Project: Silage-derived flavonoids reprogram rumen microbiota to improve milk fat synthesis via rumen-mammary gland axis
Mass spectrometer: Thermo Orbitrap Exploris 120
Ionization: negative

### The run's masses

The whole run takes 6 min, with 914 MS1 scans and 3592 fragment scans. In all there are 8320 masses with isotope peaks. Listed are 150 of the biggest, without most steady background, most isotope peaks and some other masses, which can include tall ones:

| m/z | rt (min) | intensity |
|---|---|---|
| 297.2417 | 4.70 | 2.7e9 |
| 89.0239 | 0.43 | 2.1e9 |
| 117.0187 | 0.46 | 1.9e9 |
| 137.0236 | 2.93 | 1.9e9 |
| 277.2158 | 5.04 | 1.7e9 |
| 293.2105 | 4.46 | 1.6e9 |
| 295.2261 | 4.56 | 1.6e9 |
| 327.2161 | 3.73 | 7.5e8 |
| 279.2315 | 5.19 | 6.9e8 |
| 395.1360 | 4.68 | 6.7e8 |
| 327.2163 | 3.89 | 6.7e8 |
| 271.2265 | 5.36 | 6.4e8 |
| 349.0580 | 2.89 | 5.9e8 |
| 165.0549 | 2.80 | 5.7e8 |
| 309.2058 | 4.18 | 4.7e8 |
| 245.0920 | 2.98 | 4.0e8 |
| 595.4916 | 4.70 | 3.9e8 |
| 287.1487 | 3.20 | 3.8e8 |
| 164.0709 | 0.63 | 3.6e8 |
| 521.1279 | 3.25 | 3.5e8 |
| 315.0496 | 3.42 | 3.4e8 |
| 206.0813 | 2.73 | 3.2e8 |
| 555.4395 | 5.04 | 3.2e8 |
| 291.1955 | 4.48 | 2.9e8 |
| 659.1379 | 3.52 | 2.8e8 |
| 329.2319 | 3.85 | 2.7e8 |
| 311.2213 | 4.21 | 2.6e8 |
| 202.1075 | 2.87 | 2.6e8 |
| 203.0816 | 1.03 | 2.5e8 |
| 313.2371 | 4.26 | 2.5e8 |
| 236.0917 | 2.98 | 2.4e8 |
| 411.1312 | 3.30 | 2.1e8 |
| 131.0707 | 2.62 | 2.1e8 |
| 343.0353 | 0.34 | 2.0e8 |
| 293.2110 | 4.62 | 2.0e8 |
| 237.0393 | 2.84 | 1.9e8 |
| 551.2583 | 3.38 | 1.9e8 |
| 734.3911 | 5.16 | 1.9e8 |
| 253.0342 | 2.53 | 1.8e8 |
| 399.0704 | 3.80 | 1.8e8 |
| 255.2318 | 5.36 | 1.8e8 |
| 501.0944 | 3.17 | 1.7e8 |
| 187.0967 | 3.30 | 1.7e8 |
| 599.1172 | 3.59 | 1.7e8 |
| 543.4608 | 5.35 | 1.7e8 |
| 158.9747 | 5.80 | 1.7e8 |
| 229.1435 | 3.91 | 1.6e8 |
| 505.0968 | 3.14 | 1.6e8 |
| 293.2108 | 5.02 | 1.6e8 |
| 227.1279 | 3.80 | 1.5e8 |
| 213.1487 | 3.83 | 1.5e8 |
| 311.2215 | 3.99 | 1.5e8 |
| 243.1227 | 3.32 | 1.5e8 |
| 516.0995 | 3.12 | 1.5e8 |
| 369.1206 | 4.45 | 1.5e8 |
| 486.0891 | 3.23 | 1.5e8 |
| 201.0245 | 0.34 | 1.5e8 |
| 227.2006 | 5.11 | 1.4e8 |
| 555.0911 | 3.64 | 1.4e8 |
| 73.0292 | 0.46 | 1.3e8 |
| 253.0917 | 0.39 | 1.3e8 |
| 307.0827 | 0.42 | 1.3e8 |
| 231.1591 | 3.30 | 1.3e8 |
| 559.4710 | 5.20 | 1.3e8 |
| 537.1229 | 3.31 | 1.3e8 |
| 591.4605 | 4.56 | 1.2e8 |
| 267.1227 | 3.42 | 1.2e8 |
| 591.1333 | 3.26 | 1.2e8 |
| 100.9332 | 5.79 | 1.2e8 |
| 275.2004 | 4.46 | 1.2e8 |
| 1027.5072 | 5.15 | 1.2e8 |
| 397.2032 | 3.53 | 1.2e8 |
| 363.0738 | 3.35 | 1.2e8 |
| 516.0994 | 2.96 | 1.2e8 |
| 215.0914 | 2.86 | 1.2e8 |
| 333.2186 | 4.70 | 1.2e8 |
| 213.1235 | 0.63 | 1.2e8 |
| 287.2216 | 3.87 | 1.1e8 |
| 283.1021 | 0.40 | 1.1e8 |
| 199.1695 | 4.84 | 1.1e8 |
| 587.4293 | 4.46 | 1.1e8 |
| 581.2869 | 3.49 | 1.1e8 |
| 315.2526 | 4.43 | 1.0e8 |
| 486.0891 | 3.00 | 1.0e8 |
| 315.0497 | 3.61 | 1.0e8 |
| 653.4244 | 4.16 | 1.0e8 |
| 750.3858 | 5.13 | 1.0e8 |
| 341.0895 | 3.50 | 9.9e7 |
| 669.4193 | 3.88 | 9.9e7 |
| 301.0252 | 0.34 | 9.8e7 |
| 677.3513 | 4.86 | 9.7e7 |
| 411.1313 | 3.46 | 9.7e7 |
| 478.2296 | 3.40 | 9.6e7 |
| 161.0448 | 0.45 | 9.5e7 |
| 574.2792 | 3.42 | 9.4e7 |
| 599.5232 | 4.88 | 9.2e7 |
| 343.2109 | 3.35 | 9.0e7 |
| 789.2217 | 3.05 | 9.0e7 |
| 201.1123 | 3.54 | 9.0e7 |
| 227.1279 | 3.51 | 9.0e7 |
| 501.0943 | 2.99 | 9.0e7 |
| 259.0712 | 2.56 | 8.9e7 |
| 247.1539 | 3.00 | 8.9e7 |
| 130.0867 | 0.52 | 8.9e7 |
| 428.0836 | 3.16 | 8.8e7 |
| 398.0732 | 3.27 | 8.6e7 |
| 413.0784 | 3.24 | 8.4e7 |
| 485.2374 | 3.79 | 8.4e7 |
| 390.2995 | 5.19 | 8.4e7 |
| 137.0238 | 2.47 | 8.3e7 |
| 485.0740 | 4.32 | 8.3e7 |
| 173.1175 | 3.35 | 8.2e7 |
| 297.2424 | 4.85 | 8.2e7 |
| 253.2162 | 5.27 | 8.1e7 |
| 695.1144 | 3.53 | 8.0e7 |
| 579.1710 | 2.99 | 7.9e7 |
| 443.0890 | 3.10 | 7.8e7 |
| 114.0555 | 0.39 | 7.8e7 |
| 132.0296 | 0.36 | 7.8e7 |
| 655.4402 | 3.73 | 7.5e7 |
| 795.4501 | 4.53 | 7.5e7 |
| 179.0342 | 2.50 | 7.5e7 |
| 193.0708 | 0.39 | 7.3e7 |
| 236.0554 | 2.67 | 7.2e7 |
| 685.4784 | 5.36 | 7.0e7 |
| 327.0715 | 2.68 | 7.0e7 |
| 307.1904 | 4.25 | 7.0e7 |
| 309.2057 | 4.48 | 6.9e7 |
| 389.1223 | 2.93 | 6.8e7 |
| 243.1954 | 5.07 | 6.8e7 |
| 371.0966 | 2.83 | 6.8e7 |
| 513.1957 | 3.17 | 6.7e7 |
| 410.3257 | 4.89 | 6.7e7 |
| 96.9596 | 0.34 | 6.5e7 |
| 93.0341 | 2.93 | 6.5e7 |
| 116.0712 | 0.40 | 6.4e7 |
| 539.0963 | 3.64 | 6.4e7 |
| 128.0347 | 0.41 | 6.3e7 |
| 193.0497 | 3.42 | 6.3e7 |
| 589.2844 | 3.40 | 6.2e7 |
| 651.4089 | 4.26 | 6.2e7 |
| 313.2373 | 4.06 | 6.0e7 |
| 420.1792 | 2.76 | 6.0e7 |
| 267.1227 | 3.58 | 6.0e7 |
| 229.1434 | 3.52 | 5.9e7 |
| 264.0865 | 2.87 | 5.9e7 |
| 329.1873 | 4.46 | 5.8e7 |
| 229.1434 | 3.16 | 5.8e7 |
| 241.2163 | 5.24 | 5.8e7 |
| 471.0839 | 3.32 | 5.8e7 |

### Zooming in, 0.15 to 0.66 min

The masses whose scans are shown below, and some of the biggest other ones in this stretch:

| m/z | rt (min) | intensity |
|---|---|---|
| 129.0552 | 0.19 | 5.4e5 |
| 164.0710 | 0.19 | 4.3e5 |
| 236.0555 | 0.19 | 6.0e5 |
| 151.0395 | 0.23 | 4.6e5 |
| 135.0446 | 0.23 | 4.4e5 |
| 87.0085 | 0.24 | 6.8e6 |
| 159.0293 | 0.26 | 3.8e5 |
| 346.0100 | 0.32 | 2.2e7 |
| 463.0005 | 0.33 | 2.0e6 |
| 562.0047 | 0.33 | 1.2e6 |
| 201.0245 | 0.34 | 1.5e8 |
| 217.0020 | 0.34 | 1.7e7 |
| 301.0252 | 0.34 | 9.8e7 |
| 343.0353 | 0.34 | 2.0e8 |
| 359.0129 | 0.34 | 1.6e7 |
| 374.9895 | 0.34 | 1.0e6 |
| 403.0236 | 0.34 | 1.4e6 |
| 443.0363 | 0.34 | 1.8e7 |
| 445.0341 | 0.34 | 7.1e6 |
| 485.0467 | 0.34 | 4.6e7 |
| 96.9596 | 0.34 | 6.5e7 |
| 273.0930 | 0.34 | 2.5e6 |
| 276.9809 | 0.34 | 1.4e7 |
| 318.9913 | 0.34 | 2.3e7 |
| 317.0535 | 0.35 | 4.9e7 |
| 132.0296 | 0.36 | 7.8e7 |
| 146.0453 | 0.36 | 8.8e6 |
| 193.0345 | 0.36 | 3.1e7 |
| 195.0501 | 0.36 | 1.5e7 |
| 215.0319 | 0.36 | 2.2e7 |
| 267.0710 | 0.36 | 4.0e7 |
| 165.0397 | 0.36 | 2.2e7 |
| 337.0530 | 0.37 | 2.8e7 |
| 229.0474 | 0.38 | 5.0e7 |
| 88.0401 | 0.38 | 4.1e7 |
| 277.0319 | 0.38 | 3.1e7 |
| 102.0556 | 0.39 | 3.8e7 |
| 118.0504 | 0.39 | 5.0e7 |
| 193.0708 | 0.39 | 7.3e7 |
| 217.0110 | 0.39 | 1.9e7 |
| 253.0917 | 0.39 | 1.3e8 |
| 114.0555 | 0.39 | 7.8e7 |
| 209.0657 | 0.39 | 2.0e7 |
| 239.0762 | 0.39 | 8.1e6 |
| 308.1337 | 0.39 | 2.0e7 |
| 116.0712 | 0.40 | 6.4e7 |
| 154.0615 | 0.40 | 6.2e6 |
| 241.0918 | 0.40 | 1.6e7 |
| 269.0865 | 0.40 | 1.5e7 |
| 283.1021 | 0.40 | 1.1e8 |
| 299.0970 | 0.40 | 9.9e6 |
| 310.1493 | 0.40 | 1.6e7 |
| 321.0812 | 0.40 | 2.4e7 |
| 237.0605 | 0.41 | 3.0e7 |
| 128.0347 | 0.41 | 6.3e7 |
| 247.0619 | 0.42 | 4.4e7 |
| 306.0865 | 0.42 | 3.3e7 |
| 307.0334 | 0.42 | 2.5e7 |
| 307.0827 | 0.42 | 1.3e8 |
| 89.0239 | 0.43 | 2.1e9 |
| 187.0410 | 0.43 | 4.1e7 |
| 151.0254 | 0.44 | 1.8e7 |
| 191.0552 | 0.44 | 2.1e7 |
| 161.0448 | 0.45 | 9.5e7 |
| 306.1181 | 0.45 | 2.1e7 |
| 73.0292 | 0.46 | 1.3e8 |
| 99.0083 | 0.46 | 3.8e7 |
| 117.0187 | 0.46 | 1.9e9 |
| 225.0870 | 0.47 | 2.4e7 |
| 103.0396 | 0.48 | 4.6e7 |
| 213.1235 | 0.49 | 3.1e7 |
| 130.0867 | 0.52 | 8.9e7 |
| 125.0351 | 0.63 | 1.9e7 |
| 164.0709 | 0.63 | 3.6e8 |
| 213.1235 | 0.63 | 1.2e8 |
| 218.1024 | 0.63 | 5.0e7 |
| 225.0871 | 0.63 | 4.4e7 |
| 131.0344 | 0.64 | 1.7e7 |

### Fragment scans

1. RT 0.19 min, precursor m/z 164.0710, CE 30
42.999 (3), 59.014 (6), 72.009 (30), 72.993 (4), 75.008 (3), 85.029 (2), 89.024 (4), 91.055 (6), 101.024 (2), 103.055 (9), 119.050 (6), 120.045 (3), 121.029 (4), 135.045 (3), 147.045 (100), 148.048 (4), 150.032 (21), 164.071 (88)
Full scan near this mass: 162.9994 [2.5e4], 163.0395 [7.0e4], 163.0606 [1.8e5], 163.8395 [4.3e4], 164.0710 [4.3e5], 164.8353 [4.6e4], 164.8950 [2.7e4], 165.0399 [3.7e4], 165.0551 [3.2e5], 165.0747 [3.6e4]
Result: Tentative: Phenylalanine (C9H11NO2, [M-H]-), NC(Cc1ccccc1)C(=O)O, or a close isomer. (Carboxylic acids and derivatives).
Peaks:
  164.071 = C9H10NO2- (precursor)
  147.045 = C9H7O2- loss of NH3
  121.029 = C7H5O2- loss of C2H5N
  119.050 = C8H7O- loss of CH3NO
  103.055 = C8H7- loss of CH3NO2
  91.055 = C7H7- loss of C2H3NO2
  72.009 = C2H2NO2- loss of C7H8

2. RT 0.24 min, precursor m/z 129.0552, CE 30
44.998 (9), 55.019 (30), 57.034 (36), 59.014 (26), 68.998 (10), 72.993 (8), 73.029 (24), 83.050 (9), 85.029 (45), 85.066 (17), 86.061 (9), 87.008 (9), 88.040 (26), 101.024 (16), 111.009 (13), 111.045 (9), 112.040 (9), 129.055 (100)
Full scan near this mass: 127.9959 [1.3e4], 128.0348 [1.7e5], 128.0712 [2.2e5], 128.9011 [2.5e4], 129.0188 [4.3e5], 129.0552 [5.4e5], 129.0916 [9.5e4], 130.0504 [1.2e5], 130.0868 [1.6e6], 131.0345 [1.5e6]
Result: The ion is C6H9O3-.
Peaks:
  129.055 = C6H9O3- (precursor)
  111.045 = C6H7O2- loss of H2O
  101.024 = C4H5O3- loss of C2H4
  87.008 = C3H3O3- loss of C3H6
  85.066 = C5H9O- loss of CO2
  85.029 = C4H5O2- loss of C2H4O
  83.050 = C5H7O- loss of CH2O2
  73.029 = C3H5O2- loss of C3H4O
  72.993 = C2HO3- loss of C4H8
  68.998 = C3HO2- loss of C3H8O
  59.014 = C2H3O2- loss of C4H6O
  57.034 = C3H5O- loss of C3H4O2
  55.019 = C3H3O- loss of C3H6O2
  44.998 = CHO2- loss of C5H8O

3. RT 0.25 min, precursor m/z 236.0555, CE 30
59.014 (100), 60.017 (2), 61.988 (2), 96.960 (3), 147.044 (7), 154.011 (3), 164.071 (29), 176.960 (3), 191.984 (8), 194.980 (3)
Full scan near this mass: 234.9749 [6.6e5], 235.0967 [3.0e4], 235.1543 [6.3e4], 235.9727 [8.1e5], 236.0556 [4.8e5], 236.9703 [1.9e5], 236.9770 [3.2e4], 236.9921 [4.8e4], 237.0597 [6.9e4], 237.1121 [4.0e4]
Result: Likely formula C11H11NO5 ([M-H]-, ion C11H10NO5-).
Peaks:
  164.071 = C9H10NO2- loss of C2O3
  147.044 = C9H7O2- loss of C2H3NO3
  59.014 = C2H3O2-

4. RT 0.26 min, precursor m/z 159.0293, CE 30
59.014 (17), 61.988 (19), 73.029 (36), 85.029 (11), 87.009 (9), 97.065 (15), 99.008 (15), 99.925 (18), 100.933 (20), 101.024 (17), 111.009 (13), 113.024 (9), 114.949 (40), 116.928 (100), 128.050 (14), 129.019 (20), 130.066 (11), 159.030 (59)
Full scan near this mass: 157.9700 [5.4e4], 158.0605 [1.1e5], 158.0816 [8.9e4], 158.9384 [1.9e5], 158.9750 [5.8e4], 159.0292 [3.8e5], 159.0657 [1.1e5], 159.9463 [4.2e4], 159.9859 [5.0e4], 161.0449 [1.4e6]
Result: The ion is C6H7O5-. The spectrum may be mixed.

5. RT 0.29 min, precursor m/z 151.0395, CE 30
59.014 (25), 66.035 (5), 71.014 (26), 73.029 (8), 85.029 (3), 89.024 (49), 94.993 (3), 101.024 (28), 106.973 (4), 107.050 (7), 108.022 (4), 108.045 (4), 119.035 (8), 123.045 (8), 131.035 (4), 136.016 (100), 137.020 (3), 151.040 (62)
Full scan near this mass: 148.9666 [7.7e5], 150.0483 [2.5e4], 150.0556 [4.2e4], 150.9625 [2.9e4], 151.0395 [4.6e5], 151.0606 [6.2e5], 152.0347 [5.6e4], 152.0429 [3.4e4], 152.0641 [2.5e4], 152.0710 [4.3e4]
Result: The ion is C8H7O3-.
Peaks:
  151.040 = C8H7O3- (precursor)
  136.016 = C7H4O3-•
  123.045 = C7H7O2- loss of CO
  107.050 = C7H7O- loss of CO2
  101.024 = C4H5O3- loss of C4H2
  71.014 = C3H3O2- loss of C5H4O
  59.014 = C2H3O2- loss of C6H4O

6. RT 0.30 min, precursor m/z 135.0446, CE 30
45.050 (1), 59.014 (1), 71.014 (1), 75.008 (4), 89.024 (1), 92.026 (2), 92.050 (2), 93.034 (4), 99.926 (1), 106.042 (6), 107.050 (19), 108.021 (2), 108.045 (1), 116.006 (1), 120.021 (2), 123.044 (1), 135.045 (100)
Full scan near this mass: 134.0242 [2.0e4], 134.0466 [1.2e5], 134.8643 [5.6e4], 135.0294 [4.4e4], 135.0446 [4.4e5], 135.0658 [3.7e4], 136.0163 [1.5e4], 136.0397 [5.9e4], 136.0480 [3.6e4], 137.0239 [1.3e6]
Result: Likely formula C8H8O2 ([M-H]-, ion C8H7O2-). Likely class: Benzene and substituted derivatives.
Candidates for C8H8O2 [M-H]-, with the chance of each:
  4-Hydroxyphenylacetaldehyde, O=CCc1ccc(O)cc1, p=0.35
  3,4-Dihydroxystyrene, C=Cc1ccc(O)c(O)c1, p=0.07
  4-(hydroxymethylidene)-5-methylidenecyclohex-2-en-1-one, C=C1CC(=O)C=CC1=CO, p=0.07
  Phenylacetic acid, O=C(O)Cc1ccccc1, p=0.05
  1-phenylethene-1,2-diol, OC=C(O)c1ccccc1, p=0.05
  none of these, p=0.41
Peaks:
  135.045 = C8H7O2- (precursor)
  120.021 = C7H4O2-•
  107.050 = C7H7O- loss of CO
  106.042 = C7H6O-•
  93.034 = C6H5O- loss of C2H2O
  92.026 = C6H4O-•
  71.014 = C3H3O2- loss of C5H4
  59.014 = C2H3O2- loss of C6H4

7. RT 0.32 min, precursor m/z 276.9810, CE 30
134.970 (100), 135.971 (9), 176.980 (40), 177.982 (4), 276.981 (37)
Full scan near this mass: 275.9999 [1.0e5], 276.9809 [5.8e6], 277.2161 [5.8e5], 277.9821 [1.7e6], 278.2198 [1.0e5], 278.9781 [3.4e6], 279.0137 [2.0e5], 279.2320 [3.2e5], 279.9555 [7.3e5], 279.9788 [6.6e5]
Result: Reads as inorganic or metal-containing ion.

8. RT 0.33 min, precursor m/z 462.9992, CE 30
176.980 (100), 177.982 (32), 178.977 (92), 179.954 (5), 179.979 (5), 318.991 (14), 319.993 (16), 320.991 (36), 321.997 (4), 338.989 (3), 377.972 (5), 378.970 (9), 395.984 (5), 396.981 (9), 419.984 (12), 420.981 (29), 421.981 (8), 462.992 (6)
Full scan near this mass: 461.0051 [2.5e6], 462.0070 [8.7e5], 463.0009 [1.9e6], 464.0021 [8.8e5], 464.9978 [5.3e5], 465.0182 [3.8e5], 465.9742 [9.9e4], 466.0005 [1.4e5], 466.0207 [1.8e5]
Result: Reads as inorganic or metal-containing ion.

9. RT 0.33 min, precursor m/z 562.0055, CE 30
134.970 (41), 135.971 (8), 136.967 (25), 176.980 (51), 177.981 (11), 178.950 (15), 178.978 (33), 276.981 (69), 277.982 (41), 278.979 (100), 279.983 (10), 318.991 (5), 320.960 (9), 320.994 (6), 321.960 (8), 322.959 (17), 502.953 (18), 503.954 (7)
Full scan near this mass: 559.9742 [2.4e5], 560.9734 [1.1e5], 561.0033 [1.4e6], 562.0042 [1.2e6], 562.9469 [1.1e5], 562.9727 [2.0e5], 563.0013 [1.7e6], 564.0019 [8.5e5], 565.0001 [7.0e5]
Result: Reads as inorganic or metal-containing ion.

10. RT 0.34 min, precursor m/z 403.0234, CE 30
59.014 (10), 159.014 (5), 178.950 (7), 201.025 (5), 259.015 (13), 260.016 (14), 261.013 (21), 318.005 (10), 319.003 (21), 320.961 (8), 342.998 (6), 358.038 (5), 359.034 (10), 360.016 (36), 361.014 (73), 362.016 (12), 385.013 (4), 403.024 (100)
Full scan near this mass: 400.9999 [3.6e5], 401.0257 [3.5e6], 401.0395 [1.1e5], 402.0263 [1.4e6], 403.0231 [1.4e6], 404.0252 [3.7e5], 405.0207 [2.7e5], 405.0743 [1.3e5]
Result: Precursor loses C2H2O to 361.014, CO2 to 359.034. Low-mass fragments fit 59.014 C2H3O2-. Formula: undetermined. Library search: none.

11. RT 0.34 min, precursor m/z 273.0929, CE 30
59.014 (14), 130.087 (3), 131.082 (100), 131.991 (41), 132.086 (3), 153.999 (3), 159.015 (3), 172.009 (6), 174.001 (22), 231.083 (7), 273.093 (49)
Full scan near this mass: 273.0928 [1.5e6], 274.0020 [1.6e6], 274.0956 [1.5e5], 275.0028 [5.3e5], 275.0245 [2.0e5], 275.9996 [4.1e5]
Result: Low-mass fragments fit 131.082 C5H11N2O2-, 59.014 C2H3O2-. Formula: undetermined. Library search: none.

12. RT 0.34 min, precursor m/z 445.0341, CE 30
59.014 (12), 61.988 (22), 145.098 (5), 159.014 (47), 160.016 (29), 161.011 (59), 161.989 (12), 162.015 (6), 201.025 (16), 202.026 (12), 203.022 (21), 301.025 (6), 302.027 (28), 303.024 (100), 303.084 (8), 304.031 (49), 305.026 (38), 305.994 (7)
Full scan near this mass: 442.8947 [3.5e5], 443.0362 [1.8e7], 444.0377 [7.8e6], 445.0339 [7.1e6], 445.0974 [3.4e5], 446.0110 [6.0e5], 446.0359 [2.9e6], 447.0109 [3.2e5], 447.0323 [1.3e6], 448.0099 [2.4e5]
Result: Low-mass fragments fit 145.098 C6H13N2O2-, 59.014 C2H3O2-. Formula: undetermined. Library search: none.

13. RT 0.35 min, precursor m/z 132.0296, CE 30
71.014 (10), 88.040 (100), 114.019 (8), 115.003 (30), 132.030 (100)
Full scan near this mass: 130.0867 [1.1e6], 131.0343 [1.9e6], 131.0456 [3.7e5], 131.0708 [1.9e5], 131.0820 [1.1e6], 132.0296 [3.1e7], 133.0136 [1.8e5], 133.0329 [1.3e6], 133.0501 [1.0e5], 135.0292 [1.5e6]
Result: The ion is C4H6NO4-. Likely class: Carboxylic acids and derivatives.
Peaks:
  132.030 = C4H6NO4- (precursor)
  115.003 = C4H3O4- loss of NH3
  114.019 = C4H4NO3- loss of H2O
  88.040 = C3H6NO2- loss of CO2
  71.014 = C3H3O2- loss of CH3NO2

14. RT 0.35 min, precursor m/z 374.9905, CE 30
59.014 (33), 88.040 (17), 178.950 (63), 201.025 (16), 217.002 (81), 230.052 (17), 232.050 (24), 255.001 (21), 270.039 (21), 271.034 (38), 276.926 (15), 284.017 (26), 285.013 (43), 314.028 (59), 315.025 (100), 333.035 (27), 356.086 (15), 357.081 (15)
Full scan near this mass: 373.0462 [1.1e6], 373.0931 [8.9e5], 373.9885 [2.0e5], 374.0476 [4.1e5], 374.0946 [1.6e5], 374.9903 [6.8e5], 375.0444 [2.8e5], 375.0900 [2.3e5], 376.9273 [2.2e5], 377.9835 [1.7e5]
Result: Low-mass fragments fit 88.040 C3H6NO2-, 59.014 C2H3O2-. Formula: undetermined. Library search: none.

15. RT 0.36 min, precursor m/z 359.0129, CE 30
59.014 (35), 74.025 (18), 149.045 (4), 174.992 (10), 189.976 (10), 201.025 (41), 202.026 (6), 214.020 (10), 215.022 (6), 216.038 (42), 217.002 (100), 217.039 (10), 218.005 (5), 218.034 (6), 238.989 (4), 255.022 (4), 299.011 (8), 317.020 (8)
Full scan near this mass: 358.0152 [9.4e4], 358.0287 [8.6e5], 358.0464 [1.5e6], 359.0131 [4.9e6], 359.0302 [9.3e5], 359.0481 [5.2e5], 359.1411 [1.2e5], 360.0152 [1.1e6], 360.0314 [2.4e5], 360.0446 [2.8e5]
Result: Low-mass fragments fit 74.025 C2H4NO2-, 59.014 C2H3O2-. Commonly read as 74.025 (glycinate), though other structures fit. Formula: undetermined. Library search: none.

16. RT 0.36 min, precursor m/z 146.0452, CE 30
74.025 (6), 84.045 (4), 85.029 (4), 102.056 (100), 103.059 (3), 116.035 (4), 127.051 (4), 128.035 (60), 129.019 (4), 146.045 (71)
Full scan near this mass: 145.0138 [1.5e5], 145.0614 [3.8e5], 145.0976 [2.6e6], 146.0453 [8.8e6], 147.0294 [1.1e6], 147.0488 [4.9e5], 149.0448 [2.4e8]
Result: [M-H]- of C5H9NO4: glutamic acid, NC(CCC(=O)O)C(=O)O. Likely class: Carboxylic acids and derivatives.
Candidates for C5H9NO4 [M-H]-, with the chance of each:
  glutamic acid, NC(CCC(=O)O)C(=O)O, p=0.94
  none of these, p=0.06
Peaks:
  146.045 = C5H8NO4- (precursor)
  129.019 = C5H5O4- loss of NH3
  128.035 = C5H6NO3- loss of H2O
  116.035 = C4H6NO3- loss of CH2O
  102.056 = C4H8NO2- loss of CO2
  85.029 = C4H5O2- loss of CH3NO2
  74.025 = C2H4NO2- glycinate

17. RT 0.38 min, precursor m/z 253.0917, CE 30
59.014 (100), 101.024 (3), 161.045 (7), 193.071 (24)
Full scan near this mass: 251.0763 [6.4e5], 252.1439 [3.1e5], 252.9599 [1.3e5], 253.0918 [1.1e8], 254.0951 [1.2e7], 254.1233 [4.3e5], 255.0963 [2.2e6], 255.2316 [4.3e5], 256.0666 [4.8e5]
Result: The ion is C9H17O8-. Likely class: Organooxygen compounds.
Peaks:
  193.071 = C7H13O6- loss of C2H4O2
  161.045 = C6H9O5- loss of C3H8O3
  59.014 = C2H3O2-

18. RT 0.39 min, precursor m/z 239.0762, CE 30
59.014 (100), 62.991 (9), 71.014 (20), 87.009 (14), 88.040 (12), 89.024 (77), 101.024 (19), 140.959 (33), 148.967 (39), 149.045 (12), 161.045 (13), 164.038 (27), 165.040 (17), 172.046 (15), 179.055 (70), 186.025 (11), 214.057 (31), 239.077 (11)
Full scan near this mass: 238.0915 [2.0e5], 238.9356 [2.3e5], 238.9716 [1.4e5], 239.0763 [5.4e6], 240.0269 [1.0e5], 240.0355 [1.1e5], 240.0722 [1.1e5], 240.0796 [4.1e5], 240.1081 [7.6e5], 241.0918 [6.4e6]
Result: Comes out with scan 17, and together they fit one molecule, C7H14O6, as [M+CH3COO]- there and [M+HCOO]- here. So this ion is probably C8H15O8-.
Peaks:
  239.077 = C8H15O8- (precursor)
  179.055 = C6H11O6- loss of C2H4O2
  165.040 = C5H9O6- loss of C3H6O2
  161.045 = C6H9O5- loss of C2H6O3
  149.045 = C5H9O5- loss of C3H6O3
  101.024 = C4H5O3-
  89.024 = C3H5O3-
  87.009 = C3H3O3-
  71.014 = C3H3O2-
  59.014 = C2H3O2-

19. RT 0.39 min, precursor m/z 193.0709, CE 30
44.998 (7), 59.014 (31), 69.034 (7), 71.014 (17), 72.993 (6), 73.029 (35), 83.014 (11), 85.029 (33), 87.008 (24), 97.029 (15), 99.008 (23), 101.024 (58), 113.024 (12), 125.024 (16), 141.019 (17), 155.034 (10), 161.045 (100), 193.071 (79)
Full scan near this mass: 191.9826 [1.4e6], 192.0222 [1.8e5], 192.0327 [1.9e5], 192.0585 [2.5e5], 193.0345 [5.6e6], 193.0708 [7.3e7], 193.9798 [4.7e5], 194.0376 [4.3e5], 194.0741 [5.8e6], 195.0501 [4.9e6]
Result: Appears at about the same time as scan 17, and the two masses fit one molecule, C7H14O6, as [M+CH3COO]- there and [M-H]- here. Formula C7H14O6, ion [M-H]-. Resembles Quebrachitol (COC1C(O)C(O)C(O)C(O)C1O) but not peak for peak; possibly an isomer. Compound class: Organic oxygen compounds > Organooxygen compounds.
Peaks:
  193.071 = C7H13O6- (precursor)
  161.045 = C6H9O5- loss of CH4O
  141.019 = C6H5O4-
  125.024 = C6H5O3-
  113.024 = C5H5O3-
  101.024 = C4H5O3- loss of C3H8O3
  99.008 = C4H3O3-
  97.029 = C5H5O2-
  87.008 = C3H3O3-
  85.029 = C4H5O2-
  83.014 = C4H3O2-
  73.029 = C3H5O2-
  72.993 = C2HO3-
  71.014 = C3H3O2-
  69.034 = C4H5O-
  59.014 = C2H3O2-

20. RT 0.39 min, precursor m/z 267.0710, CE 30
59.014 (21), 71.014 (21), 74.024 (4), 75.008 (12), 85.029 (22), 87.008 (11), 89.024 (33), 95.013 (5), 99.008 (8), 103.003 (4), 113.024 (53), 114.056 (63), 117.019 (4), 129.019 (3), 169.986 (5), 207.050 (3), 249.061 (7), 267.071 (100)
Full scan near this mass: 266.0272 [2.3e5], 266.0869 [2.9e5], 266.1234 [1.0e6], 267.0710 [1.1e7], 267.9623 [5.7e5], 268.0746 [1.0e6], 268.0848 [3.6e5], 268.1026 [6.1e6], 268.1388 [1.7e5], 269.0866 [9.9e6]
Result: Likely formula C9H16O9 ([M-H]-, ion C9H15O9-).
Candidates for C9H16O9 [M-H]-, with the chance of each:
  O=C(O)C1OC(OCC(O)CO)C(O)C(O)C1O (in silico), p=0.06
  O=C(O)C1OC(C(O)C(O)CO)C(O)C(O)C1O, p=0.05
  O=C(O)C1OC(OC(CO)CO)C(O)C(O)C1O (in silico), p=0.04
  none of these, p=0.85
Peaks:
  267.071 = C9H15O9- (precursor)
  249.061 = C9H13O8- loss of H2O
  207.050 = C7H11O7- loss of C2H4O2
  129.019 = C5H5O4-
  117.019 = C4H5O4-
  113.024 = C5H5O3-
  103.003 = C3H3O4-
  99.008 = C4H3O3-
  95.013 = C5H3O2-
  89.024 = C3H5O3-
  87.008 = C3H3O3-
  85.029 = C4H5O2-
  75.008 = C2H3O3-
  71.014 = C3H3O2-
  59.014 = C2H3O2-

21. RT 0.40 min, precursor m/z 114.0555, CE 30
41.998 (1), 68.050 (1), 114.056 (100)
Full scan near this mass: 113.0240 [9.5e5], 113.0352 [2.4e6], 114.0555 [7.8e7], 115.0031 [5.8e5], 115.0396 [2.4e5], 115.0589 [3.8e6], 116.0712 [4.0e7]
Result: The ion is C5H8NO2-. A better scan would help confirm this.
Peaks:
  114.056 = C5H8NO2- (precursor)
  68.050 = C4H6N- loss of CH2O2
  41.998 = CNO- loss of C4H8O

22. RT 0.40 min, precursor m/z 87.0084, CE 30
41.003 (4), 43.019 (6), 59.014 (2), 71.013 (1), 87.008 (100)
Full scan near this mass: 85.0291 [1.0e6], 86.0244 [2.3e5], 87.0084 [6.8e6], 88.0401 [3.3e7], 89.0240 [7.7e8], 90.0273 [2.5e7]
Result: The ion is C3H3O3-.
Peaks:
  87.008 = C3H3O3- (precursor)
  59.014 = C2H3O2- loss of CO
  43.019 = C2H3O- loss of CO2
  41.003 = C2HO- loss of CH2O2

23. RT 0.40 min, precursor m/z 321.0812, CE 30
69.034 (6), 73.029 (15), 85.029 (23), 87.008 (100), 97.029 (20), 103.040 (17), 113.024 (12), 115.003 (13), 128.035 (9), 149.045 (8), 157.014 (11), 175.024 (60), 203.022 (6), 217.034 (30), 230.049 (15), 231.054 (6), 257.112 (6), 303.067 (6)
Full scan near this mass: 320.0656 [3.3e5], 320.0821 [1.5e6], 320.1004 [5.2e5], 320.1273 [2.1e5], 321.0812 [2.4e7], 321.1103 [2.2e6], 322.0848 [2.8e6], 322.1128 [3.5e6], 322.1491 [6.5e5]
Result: Likely formula C12H18O10 ([M-H]-, ion C12H17O10-).
Candidates for C12H18O10 [M-H]-, with the chance of each:
  Lepidimoic acid, CC1OC(O)C(OC2OC(C(=O)O)=CC(O)C2O)C(O)C1O, p=0.18
  CC(O)C(O)C(O)C(C=O)OC1OC(C(=O)O)=CC(O)C1O, p=0.06
  CC(O)C1OC(O)C(OC2OC(C(=O)O)=CC(O)C2O)C1O, p=0.06
  O=C1OC(C(O)CO)C(O)=C1OC1OC(CO)C(O)CC1O, p=0.03
  none of these, p=0.67
Peaks:
  217.034 = C8H9O7-
  175.024 = C6H7O6-
  157.014 = C6H5O5-
  149.045 = C5H9O5-
  115.003 = C4H3O4-
  113.024 = C5H5O3-
  103.040 = C4H7O3-
  97.029 = C5H5O2-
  87.008 = C3H3O3-
  85.029 = C4H5O2-
  73.029 = C3H5O2-
  69.034 = C4H5O-

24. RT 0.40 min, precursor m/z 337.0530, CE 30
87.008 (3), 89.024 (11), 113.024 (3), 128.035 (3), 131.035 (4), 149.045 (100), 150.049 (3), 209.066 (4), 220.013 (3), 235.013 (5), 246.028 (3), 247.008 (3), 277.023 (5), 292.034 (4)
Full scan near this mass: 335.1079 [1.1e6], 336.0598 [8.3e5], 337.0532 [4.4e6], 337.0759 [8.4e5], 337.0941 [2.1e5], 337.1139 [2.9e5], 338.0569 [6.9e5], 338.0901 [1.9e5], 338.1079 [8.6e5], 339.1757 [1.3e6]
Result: Low-mass fragments fit 149.045 C5H9O5-, 89.024 C3H5O3-. Formula: undetermined. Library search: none.

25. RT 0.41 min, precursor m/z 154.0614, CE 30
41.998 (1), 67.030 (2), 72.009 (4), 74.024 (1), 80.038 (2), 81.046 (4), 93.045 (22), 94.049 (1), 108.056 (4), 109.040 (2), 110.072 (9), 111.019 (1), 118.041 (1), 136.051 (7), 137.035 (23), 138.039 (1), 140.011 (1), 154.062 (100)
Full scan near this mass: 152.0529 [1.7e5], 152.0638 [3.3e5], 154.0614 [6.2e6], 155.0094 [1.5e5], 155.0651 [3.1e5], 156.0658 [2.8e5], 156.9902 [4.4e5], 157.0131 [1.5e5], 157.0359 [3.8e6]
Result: [M-H]- of histidine (C6H9N3O2); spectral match. NC(Cc1cnc[nH]1)C(=O)O. Belongs to Carboxylic acids and derivatives.
Peaks:
  154.062 = C6H8N3O2- (precursor)
  137.035 = C6H5N2O2- loss of NH3
  136.051 = C6H6N3O- loss of H2O
  110.072 = C5H8N3- loss of CO2
  109.040 = C5H5N2O- loss of CH3NO
  108.056 = C5H6N3- loss of CH2O2
  93.045 = C5H5N2- loss of CH3NO2
  81.046 = C4H5N2- from *Cc1cnc[nH]1
  80.038 = C4H4N2-•
  72.009 = C2H2NO2- loss of C4H6N2
  67.030 = C3H3N2- loss of C3H5NO2
  41.998 = CNO-

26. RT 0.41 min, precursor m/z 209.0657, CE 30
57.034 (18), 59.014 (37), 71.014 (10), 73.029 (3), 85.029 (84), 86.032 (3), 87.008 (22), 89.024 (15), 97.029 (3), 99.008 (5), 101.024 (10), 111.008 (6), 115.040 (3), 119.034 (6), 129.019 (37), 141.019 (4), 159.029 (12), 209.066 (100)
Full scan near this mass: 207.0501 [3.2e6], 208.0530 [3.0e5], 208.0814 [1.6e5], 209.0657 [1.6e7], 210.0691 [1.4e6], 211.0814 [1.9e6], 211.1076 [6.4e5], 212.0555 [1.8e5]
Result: The ion is C7H13O7-.
Peaks:
  209.066 = C7H13O7- (precursor)
  159.029 = C6H7O5-
  141.019 = C6H5O4-
  129.019 = C5H5O4-
  119.034 = C4H7O4- loss of C3H6O3
  111.008 = C5H3O3-
  101.024 = C4H5O3-
  99.008 = C4H3O3-
  89.024 = C3H5O3-
  87.008 = C3H3O3-
  85.029 = C4H5O2-
  71.014 = C3H3O2-
  59.014 = C2H3O2-
  57.034 = C3H5O-

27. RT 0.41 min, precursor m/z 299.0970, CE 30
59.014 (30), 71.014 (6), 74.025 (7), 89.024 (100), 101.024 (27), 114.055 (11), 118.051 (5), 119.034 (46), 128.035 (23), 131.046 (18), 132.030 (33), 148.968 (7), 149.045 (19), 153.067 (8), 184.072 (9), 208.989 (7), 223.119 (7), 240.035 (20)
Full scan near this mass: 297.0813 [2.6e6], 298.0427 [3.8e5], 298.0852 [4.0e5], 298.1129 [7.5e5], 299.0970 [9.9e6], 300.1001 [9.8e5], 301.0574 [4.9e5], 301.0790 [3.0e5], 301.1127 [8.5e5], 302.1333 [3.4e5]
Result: The ion is C10H19O10-.
Peaks:
  149.045 = C5H9O5-
  119.034 = C4H7O4-
  101.024 = C4H5O3-
  89.024 = C3H5O3-
  71.014 = C3H3O2-
  59.014 = C2H3O2-

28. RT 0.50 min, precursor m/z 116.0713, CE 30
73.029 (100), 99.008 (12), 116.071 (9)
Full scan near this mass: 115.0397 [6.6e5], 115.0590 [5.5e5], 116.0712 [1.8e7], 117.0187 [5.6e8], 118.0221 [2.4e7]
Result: Likely formula C5H11NO2 ([M-H]-, ion C5H10NO2-). Likely class: Carboxylic acids and derivatives.
Candidates for C5H11NO2 [M-H]-, with the chance of each:
  3-amino-2-methylbutanoic acid, CC(N)C(C)C(=O)O, p=0.46
  2-methyl-3-(methylamino)propanoic acid, CNCC(C)C(=O)O, p=0.04
  none of these, p=0.50
Peaks:
  116.071 = C5H10NO2- (precursor)
  73.029 = C3H5O2- loss of C2H5N

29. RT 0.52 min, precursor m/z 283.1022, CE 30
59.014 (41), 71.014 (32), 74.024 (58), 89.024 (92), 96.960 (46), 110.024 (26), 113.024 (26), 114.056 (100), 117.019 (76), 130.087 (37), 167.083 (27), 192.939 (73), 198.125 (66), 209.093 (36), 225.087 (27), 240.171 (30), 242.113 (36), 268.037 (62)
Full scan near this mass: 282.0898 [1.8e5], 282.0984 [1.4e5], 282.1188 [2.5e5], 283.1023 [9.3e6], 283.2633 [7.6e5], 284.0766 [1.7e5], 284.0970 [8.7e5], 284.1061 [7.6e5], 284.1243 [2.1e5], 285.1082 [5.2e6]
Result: Best ion formula, uncertain: C10H19O9-. This ion alone may not settle the call.

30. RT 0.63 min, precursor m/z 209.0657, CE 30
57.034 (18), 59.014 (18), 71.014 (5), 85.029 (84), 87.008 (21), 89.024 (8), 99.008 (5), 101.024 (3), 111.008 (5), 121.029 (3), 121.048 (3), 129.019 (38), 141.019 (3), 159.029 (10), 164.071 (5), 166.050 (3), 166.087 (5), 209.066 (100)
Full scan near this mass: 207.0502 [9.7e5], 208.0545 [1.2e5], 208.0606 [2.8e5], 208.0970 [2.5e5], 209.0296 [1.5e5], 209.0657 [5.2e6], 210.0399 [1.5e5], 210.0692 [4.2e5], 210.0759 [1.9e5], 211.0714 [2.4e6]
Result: Likely formula C7H14O7 ([M-H]-, ion C7H13O7-).
Candidates for C7H14O7 [M-H]-, with the chance of each:
  2,4,5,6-tetrahydroxy-3-methoxyhexanoic acid, COC(C(O)C(=O)O)C(O)C(O)CO (in silico), p=0.12
  COC(CO)C(O)C(O)C(O)C(=O)O (in silico), p=0.03
  none of these, p=0.85
Peaks:
  209.066 = C7H13O7- (precursor)
  159.029 = C6H7O5-
  141.019 = C6H5O4-
  129.019 = C5H5O4-
  111.008 = C5H3O3-
  99.008 = C4H3O3-
  89.024 = C3H5O3-
  87.008 = C3H3O3-
  85.029 = C4H5O2-
  71.014 = C3H3O2-
  59.014 = C2H3O2-
  57.034 = C3H5O-

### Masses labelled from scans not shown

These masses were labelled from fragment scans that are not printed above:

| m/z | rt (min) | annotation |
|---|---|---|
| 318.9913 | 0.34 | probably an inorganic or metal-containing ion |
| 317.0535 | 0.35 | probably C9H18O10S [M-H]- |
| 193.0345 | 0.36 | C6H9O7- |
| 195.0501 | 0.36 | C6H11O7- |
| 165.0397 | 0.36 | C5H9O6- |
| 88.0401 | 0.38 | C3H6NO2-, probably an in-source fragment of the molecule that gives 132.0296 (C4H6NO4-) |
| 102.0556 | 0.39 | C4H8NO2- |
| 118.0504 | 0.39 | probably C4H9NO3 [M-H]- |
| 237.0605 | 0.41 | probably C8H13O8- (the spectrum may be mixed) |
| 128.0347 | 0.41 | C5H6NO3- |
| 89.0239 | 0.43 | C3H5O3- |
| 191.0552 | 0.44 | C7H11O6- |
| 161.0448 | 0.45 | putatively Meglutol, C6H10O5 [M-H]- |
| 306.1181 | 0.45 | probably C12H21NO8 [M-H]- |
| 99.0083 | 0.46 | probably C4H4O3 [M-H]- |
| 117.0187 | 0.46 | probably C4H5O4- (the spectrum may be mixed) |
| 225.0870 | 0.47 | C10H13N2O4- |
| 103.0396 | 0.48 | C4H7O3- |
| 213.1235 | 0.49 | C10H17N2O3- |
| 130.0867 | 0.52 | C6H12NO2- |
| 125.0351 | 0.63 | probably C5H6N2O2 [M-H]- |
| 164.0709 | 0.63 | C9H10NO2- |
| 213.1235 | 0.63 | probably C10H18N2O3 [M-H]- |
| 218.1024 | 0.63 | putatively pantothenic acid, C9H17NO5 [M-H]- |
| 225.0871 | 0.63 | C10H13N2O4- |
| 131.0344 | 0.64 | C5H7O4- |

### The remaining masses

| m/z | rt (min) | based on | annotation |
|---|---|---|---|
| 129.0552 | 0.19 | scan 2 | C6H9O3- |
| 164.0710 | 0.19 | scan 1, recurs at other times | tentatively Phenylalanine or an isomer, C9H11NO2 [M-H]- (perhaps background, or a peak's tail) |
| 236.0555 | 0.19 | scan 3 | probably C11H11NO5 [M-H]- |
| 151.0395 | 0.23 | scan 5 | C8H7O3- |
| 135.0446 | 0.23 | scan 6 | probably C8H8O2 [M-H]- |
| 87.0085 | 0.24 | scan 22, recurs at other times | C3H3O3- (perhaps background, or a peak's tail) |
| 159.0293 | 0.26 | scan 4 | probably C6H7O5- (the spectrum may be mixed) |
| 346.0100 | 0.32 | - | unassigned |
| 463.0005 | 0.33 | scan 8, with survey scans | probably an isotope peak of 461.0037 |
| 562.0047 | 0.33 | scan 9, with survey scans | probably an isotope peak of 561.0032 |
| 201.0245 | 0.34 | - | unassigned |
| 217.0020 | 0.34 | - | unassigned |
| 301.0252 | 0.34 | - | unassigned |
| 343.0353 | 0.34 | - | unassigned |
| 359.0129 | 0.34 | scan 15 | unassigned |
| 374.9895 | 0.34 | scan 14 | unassigned |
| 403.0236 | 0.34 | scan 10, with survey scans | probably an isotope peak of 401.0258 |
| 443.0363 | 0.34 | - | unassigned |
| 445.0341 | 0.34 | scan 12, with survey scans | probably an isotope peak of 443.0363 |
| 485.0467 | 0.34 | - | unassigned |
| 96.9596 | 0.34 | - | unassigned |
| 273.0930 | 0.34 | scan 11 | unassigned |
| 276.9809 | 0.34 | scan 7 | probably an inorganic or metal-containing ion |
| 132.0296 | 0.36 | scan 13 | C4H6NO4- |
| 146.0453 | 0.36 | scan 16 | glutamic acid, C5H9NO4 [M-H]- |
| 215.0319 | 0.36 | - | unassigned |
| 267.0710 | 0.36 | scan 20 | probably C9H16O9 [M-H]- |
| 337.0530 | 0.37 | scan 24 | unassigned |
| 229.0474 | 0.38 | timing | probably [M+Cl]- of the molecule that gives 193.0708 (tentatively Quebrachitol or an isomer) |
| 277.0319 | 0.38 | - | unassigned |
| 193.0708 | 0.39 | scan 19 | tentatively Quebrachitol or an isomer, C7H14O6 [M-H]- |
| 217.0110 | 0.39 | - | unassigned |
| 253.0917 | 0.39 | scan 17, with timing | probably [M+CH3COO]- of the molecule that gives 193.0708 (tentatively Quebrachitol or an isomer) |
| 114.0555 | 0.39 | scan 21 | probably C5H8NO2- |
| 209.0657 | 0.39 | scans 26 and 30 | probably C7H14O7 [M-H]- |
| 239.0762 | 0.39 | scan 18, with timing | probably [M+HCOO]- of the molecule that gives 193.0708 (tentatively Quebrachitol or an isomer) |
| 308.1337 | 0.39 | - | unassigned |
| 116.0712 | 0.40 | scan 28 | probably C5H11NO2 [M-H]- |
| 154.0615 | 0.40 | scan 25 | putatively histidine, C6H9N3O2 [M-H]- |
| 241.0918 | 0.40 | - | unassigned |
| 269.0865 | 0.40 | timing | probably [M+CH3COO]- of the molecule that gives 209.0657 (C7H14O7) |
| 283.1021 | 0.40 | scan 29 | tentatively C10H19O9- |
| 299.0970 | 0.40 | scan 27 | C10H19O10- |
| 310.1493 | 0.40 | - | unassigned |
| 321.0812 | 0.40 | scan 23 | probably C12H18O10 [M-H]- |
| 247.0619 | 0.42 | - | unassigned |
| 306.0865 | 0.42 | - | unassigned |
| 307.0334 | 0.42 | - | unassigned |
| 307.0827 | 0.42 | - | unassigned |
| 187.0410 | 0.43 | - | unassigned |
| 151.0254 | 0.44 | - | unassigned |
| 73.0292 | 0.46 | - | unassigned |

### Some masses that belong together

- At 0.39 min, 4 masses probably come from one molecule, tentatively Quebrachitol or an isomer (C7H14O6): 193.0708 [M-H]-, 239.0762 [M+HCOO]-, 253.0917 [M+CH3COO]- and 229.0474 [M+Cl]-.
- At 0.39 min, 2 masses probably come from one molecule, C7H14O7: 209.0657 [M-H]- and 269.0865 [M+CH3COO]-.